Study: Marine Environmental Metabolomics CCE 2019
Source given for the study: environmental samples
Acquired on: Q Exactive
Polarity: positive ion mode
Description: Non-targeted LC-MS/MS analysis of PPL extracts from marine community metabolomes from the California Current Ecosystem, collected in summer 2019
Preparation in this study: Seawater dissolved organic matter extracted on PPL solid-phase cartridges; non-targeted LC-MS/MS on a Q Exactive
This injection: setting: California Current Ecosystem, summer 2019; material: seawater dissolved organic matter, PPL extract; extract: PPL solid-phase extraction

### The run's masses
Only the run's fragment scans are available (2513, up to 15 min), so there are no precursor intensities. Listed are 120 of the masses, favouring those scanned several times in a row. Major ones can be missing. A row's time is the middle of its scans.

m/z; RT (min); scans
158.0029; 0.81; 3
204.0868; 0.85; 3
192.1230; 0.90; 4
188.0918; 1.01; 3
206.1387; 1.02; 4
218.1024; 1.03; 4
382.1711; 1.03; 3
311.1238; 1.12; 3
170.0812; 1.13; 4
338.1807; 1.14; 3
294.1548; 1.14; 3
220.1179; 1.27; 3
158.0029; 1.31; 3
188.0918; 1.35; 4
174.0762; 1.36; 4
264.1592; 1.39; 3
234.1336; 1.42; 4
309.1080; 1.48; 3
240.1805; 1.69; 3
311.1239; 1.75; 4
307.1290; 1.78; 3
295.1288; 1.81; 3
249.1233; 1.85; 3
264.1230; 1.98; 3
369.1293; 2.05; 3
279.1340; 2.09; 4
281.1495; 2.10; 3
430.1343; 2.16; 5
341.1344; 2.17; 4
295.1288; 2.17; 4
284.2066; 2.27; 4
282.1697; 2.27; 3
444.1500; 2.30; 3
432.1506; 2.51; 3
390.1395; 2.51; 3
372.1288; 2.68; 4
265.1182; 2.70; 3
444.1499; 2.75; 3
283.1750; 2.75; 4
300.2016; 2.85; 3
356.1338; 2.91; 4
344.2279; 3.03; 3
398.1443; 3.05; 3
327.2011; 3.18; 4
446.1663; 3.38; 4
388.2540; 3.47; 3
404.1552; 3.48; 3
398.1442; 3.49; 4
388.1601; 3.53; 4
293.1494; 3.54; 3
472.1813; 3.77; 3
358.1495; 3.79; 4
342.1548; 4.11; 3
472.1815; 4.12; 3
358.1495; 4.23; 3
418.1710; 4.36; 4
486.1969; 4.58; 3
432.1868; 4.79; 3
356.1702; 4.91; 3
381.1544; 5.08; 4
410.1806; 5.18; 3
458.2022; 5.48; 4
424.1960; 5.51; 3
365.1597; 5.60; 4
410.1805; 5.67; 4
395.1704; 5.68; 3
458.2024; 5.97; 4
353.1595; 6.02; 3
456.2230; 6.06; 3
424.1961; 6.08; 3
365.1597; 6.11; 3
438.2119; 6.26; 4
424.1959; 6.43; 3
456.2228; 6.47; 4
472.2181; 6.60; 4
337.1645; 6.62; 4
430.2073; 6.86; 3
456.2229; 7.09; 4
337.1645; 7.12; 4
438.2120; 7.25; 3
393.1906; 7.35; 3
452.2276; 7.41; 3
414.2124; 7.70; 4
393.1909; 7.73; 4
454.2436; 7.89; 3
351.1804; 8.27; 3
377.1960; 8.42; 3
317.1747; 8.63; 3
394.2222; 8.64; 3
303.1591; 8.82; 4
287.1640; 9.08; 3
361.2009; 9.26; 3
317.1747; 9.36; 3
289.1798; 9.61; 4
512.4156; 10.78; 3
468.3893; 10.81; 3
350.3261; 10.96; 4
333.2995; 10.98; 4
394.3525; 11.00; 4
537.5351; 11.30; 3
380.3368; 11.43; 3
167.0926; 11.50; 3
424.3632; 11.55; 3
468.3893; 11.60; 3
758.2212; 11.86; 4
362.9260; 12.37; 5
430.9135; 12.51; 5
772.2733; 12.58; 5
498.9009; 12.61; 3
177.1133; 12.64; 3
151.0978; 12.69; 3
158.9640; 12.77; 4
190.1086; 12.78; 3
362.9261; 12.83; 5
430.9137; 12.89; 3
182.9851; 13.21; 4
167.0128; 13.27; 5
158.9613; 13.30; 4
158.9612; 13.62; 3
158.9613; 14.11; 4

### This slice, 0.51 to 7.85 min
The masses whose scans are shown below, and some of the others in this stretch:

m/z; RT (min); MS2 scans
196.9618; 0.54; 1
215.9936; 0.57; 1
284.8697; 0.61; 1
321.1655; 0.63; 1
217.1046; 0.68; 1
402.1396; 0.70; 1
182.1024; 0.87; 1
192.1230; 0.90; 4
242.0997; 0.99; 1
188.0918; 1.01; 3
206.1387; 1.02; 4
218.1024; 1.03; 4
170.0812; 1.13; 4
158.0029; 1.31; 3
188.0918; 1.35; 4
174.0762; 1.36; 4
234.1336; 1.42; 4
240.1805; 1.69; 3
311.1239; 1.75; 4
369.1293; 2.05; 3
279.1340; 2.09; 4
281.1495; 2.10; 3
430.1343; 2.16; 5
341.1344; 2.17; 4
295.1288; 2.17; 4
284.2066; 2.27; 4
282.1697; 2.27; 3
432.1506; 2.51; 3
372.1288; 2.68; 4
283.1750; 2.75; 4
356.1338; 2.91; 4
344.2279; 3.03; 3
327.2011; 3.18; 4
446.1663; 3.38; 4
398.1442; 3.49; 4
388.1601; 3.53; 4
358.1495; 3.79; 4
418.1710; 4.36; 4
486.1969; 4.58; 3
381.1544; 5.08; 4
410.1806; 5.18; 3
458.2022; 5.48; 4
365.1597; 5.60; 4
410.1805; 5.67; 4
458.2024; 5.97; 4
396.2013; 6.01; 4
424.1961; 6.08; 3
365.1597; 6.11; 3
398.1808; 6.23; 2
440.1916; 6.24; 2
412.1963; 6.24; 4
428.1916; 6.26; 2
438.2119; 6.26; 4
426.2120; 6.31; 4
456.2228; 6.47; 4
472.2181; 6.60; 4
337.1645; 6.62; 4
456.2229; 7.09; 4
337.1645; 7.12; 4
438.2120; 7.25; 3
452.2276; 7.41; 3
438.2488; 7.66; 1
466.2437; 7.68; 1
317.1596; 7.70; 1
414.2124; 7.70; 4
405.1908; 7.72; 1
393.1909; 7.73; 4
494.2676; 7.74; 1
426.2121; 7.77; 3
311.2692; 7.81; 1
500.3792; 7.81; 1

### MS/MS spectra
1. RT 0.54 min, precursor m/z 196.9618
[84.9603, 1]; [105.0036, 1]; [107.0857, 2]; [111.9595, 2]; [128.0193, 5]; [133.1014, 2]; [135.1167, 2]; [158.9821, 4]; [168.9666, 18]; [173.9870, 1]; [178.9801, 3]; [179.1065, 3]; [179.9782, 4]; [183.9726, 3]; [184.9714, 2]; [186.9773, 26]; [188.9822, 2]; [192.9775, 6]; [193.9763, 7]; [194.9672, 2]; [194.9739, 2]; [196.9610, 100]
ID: Reads as inorganic or metal-containing ion. Confidence 0.80.

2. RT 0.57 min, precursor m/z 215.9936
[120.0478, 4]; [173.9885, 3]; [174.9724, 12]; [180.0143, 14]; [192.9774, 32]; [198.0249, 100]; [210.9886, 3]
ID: Reads as inorganic or metal-containing ion. A better scan would help confirm this. Confidence 0.78.

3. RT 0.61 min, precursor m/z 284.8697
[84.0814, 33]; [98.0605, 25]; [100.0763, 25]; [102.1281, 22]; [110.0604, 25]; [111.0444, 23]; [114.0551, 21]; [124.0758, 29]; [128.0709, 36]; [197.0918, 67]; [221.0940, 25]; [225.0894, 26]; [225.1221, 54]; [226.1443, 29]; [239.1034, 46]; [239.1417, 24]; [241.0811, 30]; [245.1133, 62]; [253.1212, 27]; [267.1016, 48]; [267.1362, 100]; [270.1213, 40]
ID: Small ions: 84.0814 C5H10N+. No formula scored well. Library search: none.

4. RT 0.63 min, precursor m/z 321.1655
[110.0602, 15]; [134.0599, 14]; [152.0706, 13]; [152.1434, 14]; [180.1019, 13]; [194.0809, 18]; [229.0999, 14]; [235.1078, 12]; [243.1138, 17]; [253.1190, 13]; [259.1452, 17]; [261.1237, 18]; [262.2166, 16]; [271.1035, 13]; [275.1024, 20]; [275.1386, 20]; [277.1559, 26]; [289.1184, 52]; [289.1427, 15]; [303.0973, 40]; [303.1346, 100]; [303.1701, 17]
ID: Ion formula probably C13H25N2O7+. This ion alone may not settle the call.

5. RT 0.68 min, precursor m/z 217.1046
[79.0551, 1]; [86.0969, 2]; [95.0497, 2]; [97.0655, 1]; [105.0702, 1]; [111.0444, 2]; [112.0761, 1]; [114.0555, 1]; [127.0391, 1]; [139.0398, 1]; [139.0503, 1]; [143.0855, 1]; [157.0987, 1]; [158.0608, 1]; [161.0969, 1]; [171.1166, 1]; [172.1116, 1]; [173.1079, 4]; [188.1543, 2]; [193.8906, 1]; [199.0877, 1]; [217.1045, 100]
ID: Small ions: 143.0855 C11H11+, 112.0761 C6H10NO+, 105.0702 C8H9+, 86.0969 C5H12N+. No formula scored well. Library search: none.

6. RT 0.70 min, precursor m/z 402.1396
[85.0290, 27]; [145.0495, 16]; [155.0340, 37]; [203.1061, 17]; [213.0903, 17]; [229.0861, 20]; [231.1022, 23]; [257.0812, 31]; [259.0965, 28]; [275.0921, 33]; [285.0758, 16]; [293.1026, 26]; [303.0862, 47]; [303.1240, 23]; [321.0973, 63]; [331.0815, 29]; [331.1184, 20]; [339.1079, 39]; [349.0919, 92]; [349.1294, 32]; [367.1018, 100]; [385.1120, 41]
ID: C17H24NO10+; most likely C17H20O10 as [M+NH4]+. No structure assigned. Confidence 0.97.
Peaks:
- 349.0919 = C17H17O8+ (loss of 2 H2O + NH3)
- 339.1079 = C16H19O8+ (loss of CH5NO2)
- 331.0815 = C17H15O7+
- 321.0973 = C16H17O7+
- 303.0862 = C16H15O6+
- 293.1026 = C15H17O6+
- 285.0758 = C16H13O5+
- 275.0921 = C15H15O5+
- 259.0965 = C15H15O4+
- 257.0812 = C15H13O4+
- 231.1022 = C14H15O3+
- 229.0861 = C14H13O3+
- 155.0340 = C7H7O4+
- 145.0495 = C6H9O4+
- 85.0290 = C4H5O2+

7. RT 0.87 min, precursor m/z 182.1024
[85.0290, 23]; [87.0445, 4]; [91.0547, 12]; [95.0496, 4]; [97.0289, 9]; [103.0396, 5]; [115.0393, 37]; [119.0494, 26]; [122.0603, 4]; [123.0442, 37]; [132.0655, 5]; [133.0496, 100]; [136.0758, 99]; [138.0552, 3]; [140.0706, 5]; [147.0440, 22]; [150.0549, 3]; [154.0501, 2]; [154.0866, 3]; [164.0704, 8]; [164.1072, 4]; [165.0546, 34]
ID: C6H16NO5+; most likely C6H12O5 as [M+NH4]+. No structure assigned. Much of the strong signal is not assigned to this ion.

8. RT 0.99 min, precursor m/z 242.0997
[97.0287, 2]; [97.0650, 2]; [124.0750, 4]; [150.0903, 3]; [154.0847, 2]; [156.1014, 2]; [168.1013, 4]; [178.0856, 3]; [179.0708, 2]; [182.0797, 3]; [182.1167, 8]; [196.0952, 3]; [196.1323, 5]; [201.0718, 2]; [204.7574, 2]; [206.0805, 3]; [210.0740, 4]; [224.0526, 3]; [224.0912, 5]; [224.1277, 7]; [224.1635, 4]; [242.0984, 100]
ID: Neutral losses: CH4O to 210.0740, 2 H2O to 206.0805, CH2O2 to 196.0952, C2H4O2 to 182.0797. Small ions: 97.0650 C6H9O+. No formula scored well. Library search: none.

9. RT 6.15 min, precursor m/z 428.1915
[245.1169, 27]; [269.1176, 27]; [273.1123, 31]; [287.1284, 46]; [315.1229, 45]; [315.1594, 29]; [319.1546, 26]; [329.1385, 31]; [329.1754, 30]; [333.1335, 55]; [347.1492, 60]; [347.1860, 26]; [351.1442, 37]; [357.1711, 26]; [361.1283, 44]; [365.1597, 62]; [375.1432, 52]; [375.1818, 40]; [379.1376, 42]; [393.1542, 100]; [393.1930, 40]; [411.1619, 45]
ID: C20H30NO9+; most likely C20H26O9 as [M+NH4]+. No structure assigned. Confidence 0.97.
Peaks:
- 393.1542 = C20H25O8+ (loss of H2O + NH3)
- 365.1597 = C19H25O7+ (loss of CH5NO2)
- 361.1283 = C19H21O7+
- 351.1442 = C18H23O7+ (loss of C2H7NO2)
- 347.1492 = C19H23O6+
- 333.1335 = C18H21O6+
- 329.1385 = C19H21O5+
- 319.1546 = C18H23O5+
- 315.1594 = C19H23O4+
- 315.1229 = C18H19O5+
- 287.1284 = C17H19O4+
- 269.1176 = C17H17O3+

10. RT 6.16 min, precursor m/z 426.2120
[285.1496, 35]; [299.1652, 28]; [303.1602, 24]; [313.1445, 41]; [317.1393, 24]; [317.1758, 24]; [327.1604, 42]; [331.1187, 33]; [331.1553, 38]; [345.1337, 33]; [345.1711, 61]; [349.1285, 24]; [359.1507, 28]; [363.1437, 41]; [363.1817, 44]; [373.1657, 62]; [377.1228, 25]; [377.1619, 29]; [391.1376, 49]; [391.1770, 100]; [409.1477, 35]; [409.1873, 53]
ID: C21H32NO8+; most likely C21H28O8 as [M+NH4]+. No structure assigned. Confidence 0.97.
Peaks:
- 409.1873 = C21H29O8+ (loss of NH3)
- 391.1770 = C21H27O7+ (loss of H2O + NH3)
- 377.1619 = C20H25O7+
- 373.1657 = C21H25O6+ (loss of 2 H2O + NH3)
- 363.1817 = C20H27O6+ (loss of CH5NO2)
- 363.1437 = C19H23O7+
- 359.1507 = C20H23O6+
- 349.1285 = C18H21O7+
- 345.1711 = C20H25O5+
- 345.1337 = C19H21O6+
- 331.1553 = C19H23O5+
- 331.1187 = C18H19O6+
- 327.1604 = C20H23O4+
- 317.1758 = C19H25O4+
- 317.1393 = C18H21O5+
- 313.1445 = C19H21O4+
- 303.1602 = C18H23O4+
- 299.1652 = C19H23O3+
- 285.1496 = C18H21O3+

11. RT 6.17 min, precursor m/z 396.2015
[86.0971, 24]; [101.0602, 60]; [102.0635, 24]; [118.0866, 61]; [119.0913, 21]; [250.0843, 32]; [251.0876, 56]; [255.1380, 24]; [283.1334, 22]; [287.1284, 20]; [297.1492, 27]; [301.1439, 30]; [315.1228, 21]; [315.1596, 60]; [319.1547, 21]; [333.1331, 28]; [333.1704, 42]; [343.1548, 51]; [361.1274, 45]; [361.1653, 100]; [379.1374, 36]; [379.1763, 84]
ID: The ion is C20H30NO7+. Confidence 0.99.
Peaks:
- 379.1763 = C20H27O7+ (loss of NH3)
- 361.1653 = C20H25O6+ (loss of H2O + NH3)
- 343.1548 = C20H23O5+ (loss of 2 H2O + NH3)
- 333.1704 = C19H25O5+ (loss of CH5NO2)
- 333.1331 = C18H21O6+
- 319.1547 = C18H23O5+ (loss of C2H7NO2)
- 315.1596 = C19H23O4+
- 315.1228 = C18H19O5+
- 301.1439 = C18H21O4+
- 297.1492 = C19H21O3+
- 287.1284 = C17H19O4+
- 283.1334 = C18H19O3+
- 255.1380 = C17H19O2+
- 250.0843 = C13H14O5+•
- 101.0602 = C5H9O2+

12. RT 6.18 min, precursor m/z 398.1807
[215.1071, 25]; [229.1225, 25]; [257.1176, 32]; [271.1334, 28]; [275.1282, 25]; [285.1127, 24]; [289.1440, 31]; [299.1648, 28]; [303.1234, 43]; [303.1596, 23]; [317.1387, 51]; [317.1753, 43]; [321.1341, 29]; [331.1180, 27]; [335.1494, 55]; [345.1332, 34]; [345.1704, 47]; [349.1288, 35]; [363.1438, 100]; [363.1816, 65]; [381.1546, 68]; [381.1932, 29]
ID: C19H28NO8+; most likely C19H24O8 as [M+NH4]+. No structure assigned. Confidence 0.98.
Peaks:
- 381.1546 = C19H25O8+ (loss of NH3)
- 363.1438 = C19H23O7+ (loss of H2O + NH3)
- 349.1288 = C18H21O7+
- 345.1332 = C19H21O6+ (loss of 2 H2O + NH3)
- 335.1494 = C18H23O6+ (loss of CH5NO2)
- 331.1180 = C18H19O6+
- 321.1341 = C17H21O6+ (loss of C2H7NO2)
- 317.1387 = C18H21O5+
- 303.1596 = C18H23O4+ (loss of CH5NO4)
- 303.1234 = C17H19O5+
- 289.1440 = C17H21O4+
- 285.1127 = C17H17O4+
- 275.1282 = C16H19O4+
- 271.1334 = C17H19O3+
- 257.1176 = C16H17O3+
- 229.1225 = C15H17O2+
- 215.1071 = C14H15O2+

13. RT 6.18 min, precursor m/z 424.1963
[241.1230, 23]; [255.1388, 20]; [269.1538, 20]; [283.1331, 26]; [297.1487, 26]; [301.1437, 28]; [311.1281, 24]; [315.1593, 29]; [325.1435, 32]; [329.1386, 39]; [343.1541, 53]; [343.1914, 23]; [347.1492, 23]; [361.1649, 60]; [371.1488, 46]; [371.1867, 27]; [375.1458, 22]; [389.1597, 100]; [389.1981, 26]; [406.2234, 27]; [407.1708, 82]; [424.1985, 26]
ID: C21H30NO8+; most likely C21H26O8 as [M+NH4]+. No structure assigned. Confidence 0.94.
Peaks:
- 424.1985 = C21H30NO8+ (precursor)
- 407.1708 = C21H27O8+ (loss of NH3)
- 389.1597 = C21H25O7+ (loss of H2O + NH3)
- 375.1458 = C20H23O7+
- 371.1488 = C21H23O6+ (loss of 2 H2O + NH3)
- 361.1649 = C20H25O6+ (loss of CH5NO2)
- 347.1492 = C19H23O6+ (loss of C2H7NO2)
- 343.1541 = C20H23O5+
- 329.1386 = C19H21O5+
- 325.1435 = C20H21O4+
- 315.1593 = C19H23O4+
- 311.1281 = C19H19O4+
- 301.1437 = C18H21O4+
- 297.1487 = C19H21O3+
- 283.1331 = C18H19O3+
- 269.1538 = C18H21O2+
- 255.1388 = C17H19O2+
- 241.1230 = C16H17O2+

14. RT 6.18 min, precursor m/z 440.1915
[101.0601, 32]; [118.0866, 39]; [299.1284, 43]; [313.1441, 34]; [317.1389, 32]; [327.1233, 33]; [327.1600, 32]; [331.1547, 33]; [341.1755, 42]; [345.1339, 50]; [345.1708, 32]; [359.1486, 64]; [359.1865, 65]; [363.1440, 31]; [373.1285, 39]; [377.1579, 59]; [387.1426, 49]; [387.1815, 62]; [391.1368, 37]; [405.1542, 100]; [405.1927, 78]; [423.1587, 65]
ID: The ion is C21H30NO9+. Confidence 0.99.
Peaks:
- 405.1542 = C21H25O8+ (loss of H2O + NH3)
- 373.1285 = C20H21O7+
- 363.1440 = C19H23O7+ (loss of C2H7NO2)
- 345.1708 = C20H25O5+ (loss of CH5NO4)
- 345.1339 = C19H21O6+
- 331.1547 = C19H23O5+
- 327.1600 = C20H23O4+
- 327.1233 = C19H19O5+
- 317.1389 = C18H21O5+
- 313.1441 = C19H21O4+
- 299.1284 = C18H19O4+
- 101.0601 = C5H9O2+

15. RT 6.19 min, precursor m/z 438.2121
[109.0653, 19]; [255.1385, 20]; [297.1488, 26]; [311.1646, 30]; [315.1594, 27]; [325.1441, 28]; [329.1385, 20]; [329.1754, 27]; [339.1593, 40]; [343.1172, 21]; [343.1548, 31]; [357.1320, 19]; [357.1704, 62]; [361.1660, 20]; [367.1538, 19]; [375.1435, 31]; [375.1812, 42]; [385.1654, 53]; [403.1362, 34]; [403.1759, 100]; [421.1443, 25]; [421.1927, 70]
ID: C22H32NO8+; most likely C22H28O8 as [M+NH4]+. No structure assigned. Confidence 0.96.
Peaks:
- 403.1759 = C22H27O7+ (loss of H2O + NH3)
- 385.1654 = C22H25O6+ (loss of 2 H2O + NH3)
- 375.1812 = C21H27O6+ (loss of CH5NO2)
- 367.1538 = C22H23O5+
- 361.1660 = C20H25O6+ (loss of C2H7NO2)
- 357.1704 = C21H25O5+
- 343.1548 = C20H23O5+
- 339.1593 = C21H23O4+
- 329.1754 = C20H25O4+
- 329.1385 = C19H21O5+
- 325.1441 = C20H21O4+
- 315.1594 = C19H23O4+
- 311.1646 = C20H23O3+
- 297.1488 = C19H21O3+
- 255.1385 = C17H19O2+
- 109.0653 = C7H9O+

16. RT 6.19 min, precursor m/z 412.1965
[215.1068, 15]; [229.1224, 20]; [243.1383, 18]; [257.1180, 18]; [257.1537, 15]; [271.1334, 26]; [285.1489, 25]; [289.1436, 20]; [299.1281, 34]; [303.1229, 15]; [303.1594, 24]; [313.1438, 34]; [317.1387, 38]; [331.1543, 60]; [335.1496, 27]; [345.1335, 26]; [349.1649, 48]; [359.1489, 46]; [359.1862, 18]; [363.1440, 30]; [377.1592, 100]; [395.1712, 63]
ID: C20H30NO8+; most likely C20H26O8 as [M+NH4]+. No structure assigned. Confidence 0.97.
Peaks:
- 395.1712 = C20H27O8+ (loss of NH3)
- 377.1592 = C20H25O7+ (loss of H2O + NH3)
- 363.1440 = C19H23O7+
- 359.1489 = C20H23O6+ (loss of 2 H2O + NH3)
- 349.1649 = C19H25O6+ (loss of CH5NO2)
- 345.1335 = C19H21O6+
- 335.1496 = C18H23O6+ (loss of C2H7NO2)
- 331.1543 = C19H23O5+
- 317.1387 = C18H21O5+
- 313.1438 = C19H21O4+
- 303.1594 = C18H23O4+
- 303.1229 = C17H19O5+
- 299.1281 = C18H19O4+
- 289.1436 = C17H21O4+
- 285.1489 = C18H21O3+
- 271.1334 = C17H19O3+
- 257.1537 = C17H21O2+
- 243.1383 = C16H19O2+
- 229.1224 = C15H17O2+
- 215.1068 = C14H15O2+

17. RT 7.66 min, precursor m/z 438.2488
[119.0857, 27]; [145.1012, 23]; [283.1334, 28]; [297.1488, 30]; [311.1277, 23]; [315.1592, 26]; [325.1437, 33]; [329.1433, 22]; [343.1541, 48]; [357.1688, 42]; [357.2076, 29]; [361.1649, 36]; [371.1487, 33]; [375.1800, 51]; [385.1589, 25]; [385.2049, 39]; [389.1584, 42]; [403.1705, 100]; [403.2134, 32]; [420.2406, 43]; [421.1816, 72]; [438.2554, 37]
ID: The ion is C23H36NO7+. Confidence 0.98.
Peaks:
- 420.2406 = C23H34NO6+ (loss of H2O)
- 403.2134 = C23H31O6+ (loss of H2O + NH3)
- 375.1800 = C21H27O6+
- 361.1649 = C20H25O6+
- 357.2076 = C22H29O4+
- 343.1541 = C20H23O5+
- 325.1437 = C20H21O4+
- 145.1012 = C11H13+
- 119.0857 = C9H11+

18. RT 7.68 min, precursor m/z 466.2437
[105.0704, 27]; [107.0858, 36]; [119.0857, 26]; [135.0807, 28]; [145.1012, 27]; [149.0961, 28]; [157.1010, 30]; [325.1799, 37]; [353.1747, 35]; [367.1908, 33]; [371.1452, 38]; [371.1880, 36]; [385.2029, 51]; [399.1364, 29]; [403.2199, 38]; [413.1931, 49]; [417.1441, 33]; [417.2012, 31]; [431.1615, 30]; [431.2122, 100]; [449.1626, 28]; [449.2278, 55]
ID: The ion is C24H36NO8+. Confidence 0.98.
Peaks:
- 403.2199 = C19H33NO8+•
- 385.2029 = C23H29O5+
- 367.1908 = C23H27O4+
- 353.1747 = C22H25O4+
- 325.1799 = C21H25O3+
- 157.1010 = C12H13+
- 149.0961 = C10H13O+
- 145.1012 = C11H13+
- 135.0807 = C9H11O+
- 119.0857 = C9H11+
- 107.0858 = C8H11+
- 105.0704 = C8H9+

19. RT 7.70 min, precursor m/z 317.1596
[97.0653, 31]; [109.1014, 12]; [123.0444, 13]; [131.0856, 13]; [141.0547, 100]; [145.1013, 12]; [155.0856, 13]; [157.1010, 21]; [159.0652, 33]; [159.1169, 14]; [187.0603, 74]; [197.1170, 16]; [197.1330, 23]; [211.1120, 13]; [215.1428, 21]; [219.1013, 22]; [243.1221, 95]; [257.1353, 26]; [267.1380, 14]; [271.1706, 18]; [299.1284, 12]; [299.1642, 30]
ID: Ion formula probably C15H25O7+. Confidence 0.52.
Peaks:
- 219.1013 = C13H15O3+
- 197.1170 = C11H17O3+
- 187.0603 = C8H11O5+
- 159.1169 = C12H15+
- 159.0652 = C7H11O4+
- 157.1010 = C12H13+
- 155.0856 = C12H11+
- 145.1013 = C11H13+
- 141.0547 = C7H9O3+
- 131.0856 = C10H11+
- 123.0444 = C7H7O2+
- 109.1014 = C8H13+
- 97.0653 = C6H9O+

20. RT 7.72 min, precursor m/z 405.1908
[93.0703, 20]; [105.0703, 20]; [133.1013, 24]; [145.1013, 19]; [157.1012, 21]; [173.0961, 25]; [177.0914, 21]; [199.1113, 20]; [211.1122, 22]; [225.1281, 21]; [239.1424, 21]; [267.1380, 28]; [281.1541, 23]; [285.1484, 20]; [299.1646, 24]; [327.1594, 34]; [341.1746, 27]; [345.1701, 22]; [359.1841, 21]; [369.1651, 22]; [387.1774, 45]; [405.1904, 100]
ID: C22H29O7+; most likely C22H28O7 as [M+H]+. No structure assigned. Confidence 0.86.
Peaks:
- 405.1904 = C22H29O7+ (precursor)
- 345.1701 = C20H25O5+ (loss of C2H4O2)
- 341.1746 = C21H25O4+ (loss of CH2O2 + H2O)
- 327.1594 = C20H23O4+ (loss of C2H6O3)
- 299.1646 = C19H23O3+
- 285.1484 = C18H21O3+
- 281.1541 = C19H21O2+
- 267.1380 = C18H19O2+
- 225.1281 = C16H17O+
- 211.1122 = C15H15O+
- 177.0914 = C11H13O2+
- 157.1012 = C12H13+
- 145.1013 = C11H13+
- 133.1013 = C10H13+
- 105.0703 = C8H9+
- 93.0703 = C7H9+

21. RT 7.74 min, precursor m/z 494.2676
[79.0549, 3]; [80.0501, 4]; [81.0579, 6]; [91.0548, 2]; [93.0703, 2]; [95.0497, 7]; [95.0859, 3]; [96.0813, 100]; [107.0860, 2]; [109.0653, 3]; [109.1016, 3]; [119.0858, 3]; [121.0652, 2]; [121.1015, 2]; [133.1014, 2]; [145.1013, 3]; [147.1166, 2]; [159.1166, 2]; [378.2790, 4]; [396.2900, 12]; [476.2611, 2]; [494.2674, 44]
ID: Small ions: 96.0813 C6H10N+, 95.0497 C6H7O+. No formula scored well. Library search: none.

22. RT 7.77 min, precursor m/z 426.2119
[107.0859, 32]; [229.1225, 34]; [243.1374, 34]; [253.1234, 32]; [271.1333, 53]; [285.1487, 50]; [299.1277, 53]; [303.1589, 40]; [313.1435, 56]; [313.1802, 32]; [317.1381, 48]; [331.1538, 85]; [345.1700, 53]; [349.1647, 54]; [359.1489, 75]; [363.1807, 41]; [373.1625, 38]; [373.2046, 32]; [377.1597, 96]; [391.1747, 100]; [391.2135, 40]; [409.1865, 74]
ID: C21H32NO8+; most likely C21H28O8 as [M+NH4]+. No structure assigned. Confidence 0.94.
Peaks:
- 409.1865 = C21H29O8+ (loss of NH3)
- 377.1597 = C20H25O7+
- 363.1807 = C20H27O6+ (loss of CH5NO2)
- 359.1489 = C20H23O6+
- 349.1647 = C19H25O6+ (loss of C2H7NO2)
- 345.1700 = C20H25O5+
- 331.1538 = C19H23O5+
- 313.1802 = C20H25O3+
- 313.1435 = C19H21O4+
- 303.1589 = C18H23O4+
- 299.1277 = C18H19O4+
- 285.1487 = C18H21O3+
- 229.1225 = C15H17O2+
- 107.0859 = C8H11+

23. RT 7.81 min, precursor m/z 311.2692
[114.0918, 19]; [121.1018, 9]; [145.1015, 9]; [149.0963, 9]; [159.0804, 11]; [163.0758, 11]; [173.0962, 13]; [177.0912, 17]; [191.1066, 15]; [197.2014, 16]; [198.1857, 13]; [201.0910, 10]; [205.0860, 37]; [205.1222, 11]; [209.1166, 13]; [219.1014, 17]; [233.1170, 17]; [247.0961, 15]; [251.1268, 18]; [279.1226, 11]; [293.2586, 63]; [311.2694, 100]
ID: The ion is C18H35N2O2+. A better scan would help confirm this.

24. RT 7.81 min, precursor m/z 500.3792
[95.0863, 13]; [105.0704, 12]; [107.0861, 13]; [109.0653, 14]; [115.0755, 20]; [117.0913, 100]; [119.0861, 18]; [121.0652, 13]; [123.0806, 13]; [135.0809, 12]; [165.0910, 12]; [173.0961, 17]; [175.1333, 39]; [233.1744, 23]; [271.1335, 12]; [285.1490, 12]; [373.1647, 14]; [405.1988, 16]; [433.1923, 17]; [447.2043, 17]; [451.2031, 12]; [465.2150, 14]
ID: [M+NH4]+ of C24H50O9; probably PPG (8), CC(O)COC(C)COC(C)COC(C)COC(C)COC(C)COC(C)COC(C)CO or a near isomer. Confidence 0.78.
Ranked candidates for C24H50O9 [M+NH4]+:
- PPG (8), CC(O)COC(C)COC(C)COC(C)COC(C)COC(C)COC(C)COC(C)CO: 21%
- other: 79%
Peaks:
- 175.1333 = C9H19O3+
- 165.0910 = C10H13O2+
- 135.0809 = C9H11O+
- 123.0806 = C8H11O+
- 121.0652 = C8H9O+
- 119.0861 = C9H11+
- 117.0913 = C6H13O2+
- 115.0755 = C6H11O2+
- 109.0653 = C7H9O+
- 107.0861 = C8H11+
- 105.0704 = C8H9+
- 95.0863 = C7H11+

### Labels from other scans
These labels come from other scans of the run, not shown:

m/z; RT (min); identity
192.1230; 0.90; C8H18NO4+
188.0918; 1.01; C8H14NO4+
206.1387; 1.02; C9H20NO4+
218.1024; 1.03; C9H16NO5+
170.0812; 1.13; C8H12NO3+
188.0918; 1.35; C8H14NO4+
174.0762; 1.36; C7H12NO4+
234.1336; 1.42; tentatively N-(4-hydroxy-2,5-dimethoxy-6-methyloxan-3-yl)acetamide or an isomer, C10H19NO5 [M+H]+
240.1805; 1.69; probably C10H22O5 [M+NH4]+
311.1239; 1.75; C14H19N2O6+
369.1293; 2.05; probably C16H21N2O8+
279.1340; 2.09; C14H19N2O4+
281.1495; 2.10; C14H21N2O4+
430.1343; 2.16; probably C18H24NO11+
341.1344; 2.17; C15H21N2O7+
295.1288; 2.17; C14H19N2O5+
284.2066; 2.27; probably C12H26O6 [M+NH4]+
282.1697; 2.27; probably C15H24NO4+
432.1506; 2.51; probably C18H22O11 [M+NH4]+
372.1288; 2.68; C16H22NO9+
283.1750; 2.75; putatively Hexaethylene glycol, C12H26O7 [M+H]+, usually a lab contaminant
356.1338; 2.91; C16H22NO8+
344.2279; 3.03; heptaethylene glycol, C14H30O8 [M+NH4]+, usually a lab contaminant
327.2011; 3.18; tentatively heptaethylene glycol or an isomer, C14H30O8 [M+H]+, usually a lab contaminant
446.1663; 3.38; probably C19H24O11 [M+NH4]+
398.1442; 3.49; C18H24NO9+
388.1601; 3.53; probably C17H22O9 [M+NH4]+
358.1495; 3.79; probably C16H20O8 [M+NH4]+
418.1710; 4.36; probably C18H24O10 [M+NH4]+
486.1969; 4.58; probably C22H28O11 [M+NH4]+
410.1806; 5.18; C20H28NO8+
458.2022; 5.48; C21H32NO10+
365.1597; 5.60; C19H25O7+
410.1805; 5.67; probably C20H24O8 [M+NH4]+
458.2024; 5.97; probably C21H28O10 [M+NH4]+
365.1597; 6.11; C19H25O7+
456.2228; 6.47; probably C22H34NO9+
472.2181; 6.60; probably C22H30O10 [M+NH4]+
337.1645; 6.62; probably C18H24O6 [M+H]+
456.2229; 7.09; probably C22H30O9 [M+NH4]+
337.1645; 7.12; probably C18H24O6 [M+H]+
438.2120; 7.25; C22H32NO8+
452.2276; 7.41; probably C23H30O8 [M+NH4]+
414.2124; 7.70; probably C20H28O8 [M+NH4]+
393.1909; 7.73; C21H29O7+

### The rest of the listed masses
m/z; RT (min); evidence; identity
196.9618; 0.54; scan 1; probably an inorganic or metal-containing ion
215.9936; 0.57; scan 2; probably an inorganic or metal-containing ion
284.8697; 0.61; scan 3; unknown
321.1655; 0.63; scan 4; tentatively C13H25N2O7+
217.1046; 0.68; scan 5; unknown
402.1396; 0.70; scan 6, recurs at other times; probably C17H20O10 [M+NH4]+ (perhaps background, or a peak's tail)
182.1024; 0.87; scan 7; probably C6H12O5 [M+NH4]+ (the spectrum may be mixed)
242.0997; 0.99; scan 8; unknown
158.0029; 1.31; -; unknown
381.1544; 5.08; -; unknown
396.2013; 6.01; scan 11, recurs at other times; C20H30NO7+ (perhaps background, or a peak's tail)
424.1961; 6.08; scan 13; probably C21H26O8 [M+NH4]+
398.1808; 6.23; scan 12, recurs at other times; probably C19H24O8 [M+NH4]+ (perhaps background, or a peak's tail)
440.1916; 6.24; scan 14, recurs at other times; C21H30NO9+ (perhaps background, or a peak's tail)
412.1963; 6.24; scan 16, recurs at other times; probably C20H26O8 [M+NH4]+ (perhaps background, or a peak's tail)
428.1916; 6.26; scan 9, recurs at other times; probably C20H26O9 [M+NH4]+ (perhaps background, or a peak's tail)
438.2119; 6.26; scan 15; probably C22H28O8 [M+NH4]+
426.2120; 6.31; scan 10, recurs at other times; probably C21H28O8 [M+NH4]+ (perhaps background, or a peak's tail)
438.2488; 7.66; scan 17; C23H36NO7+
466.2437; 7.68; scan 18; C24H36NO8+
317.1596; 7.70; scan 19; tentatively C15H25O7+
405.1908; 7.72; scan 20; probably C22H28O7 [M+H]+
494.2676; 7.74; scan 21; unknown
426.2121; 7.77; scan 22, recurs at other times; probably C21H28O8 [M+NH4]+ (perhaps background, or a peak's tail)
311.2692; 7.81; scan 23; probably C18H35N2O2+
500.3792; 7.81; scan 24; likely PPG (8) or an isomer, C24H50O9 [M+NH4]+, usually a lab contaminant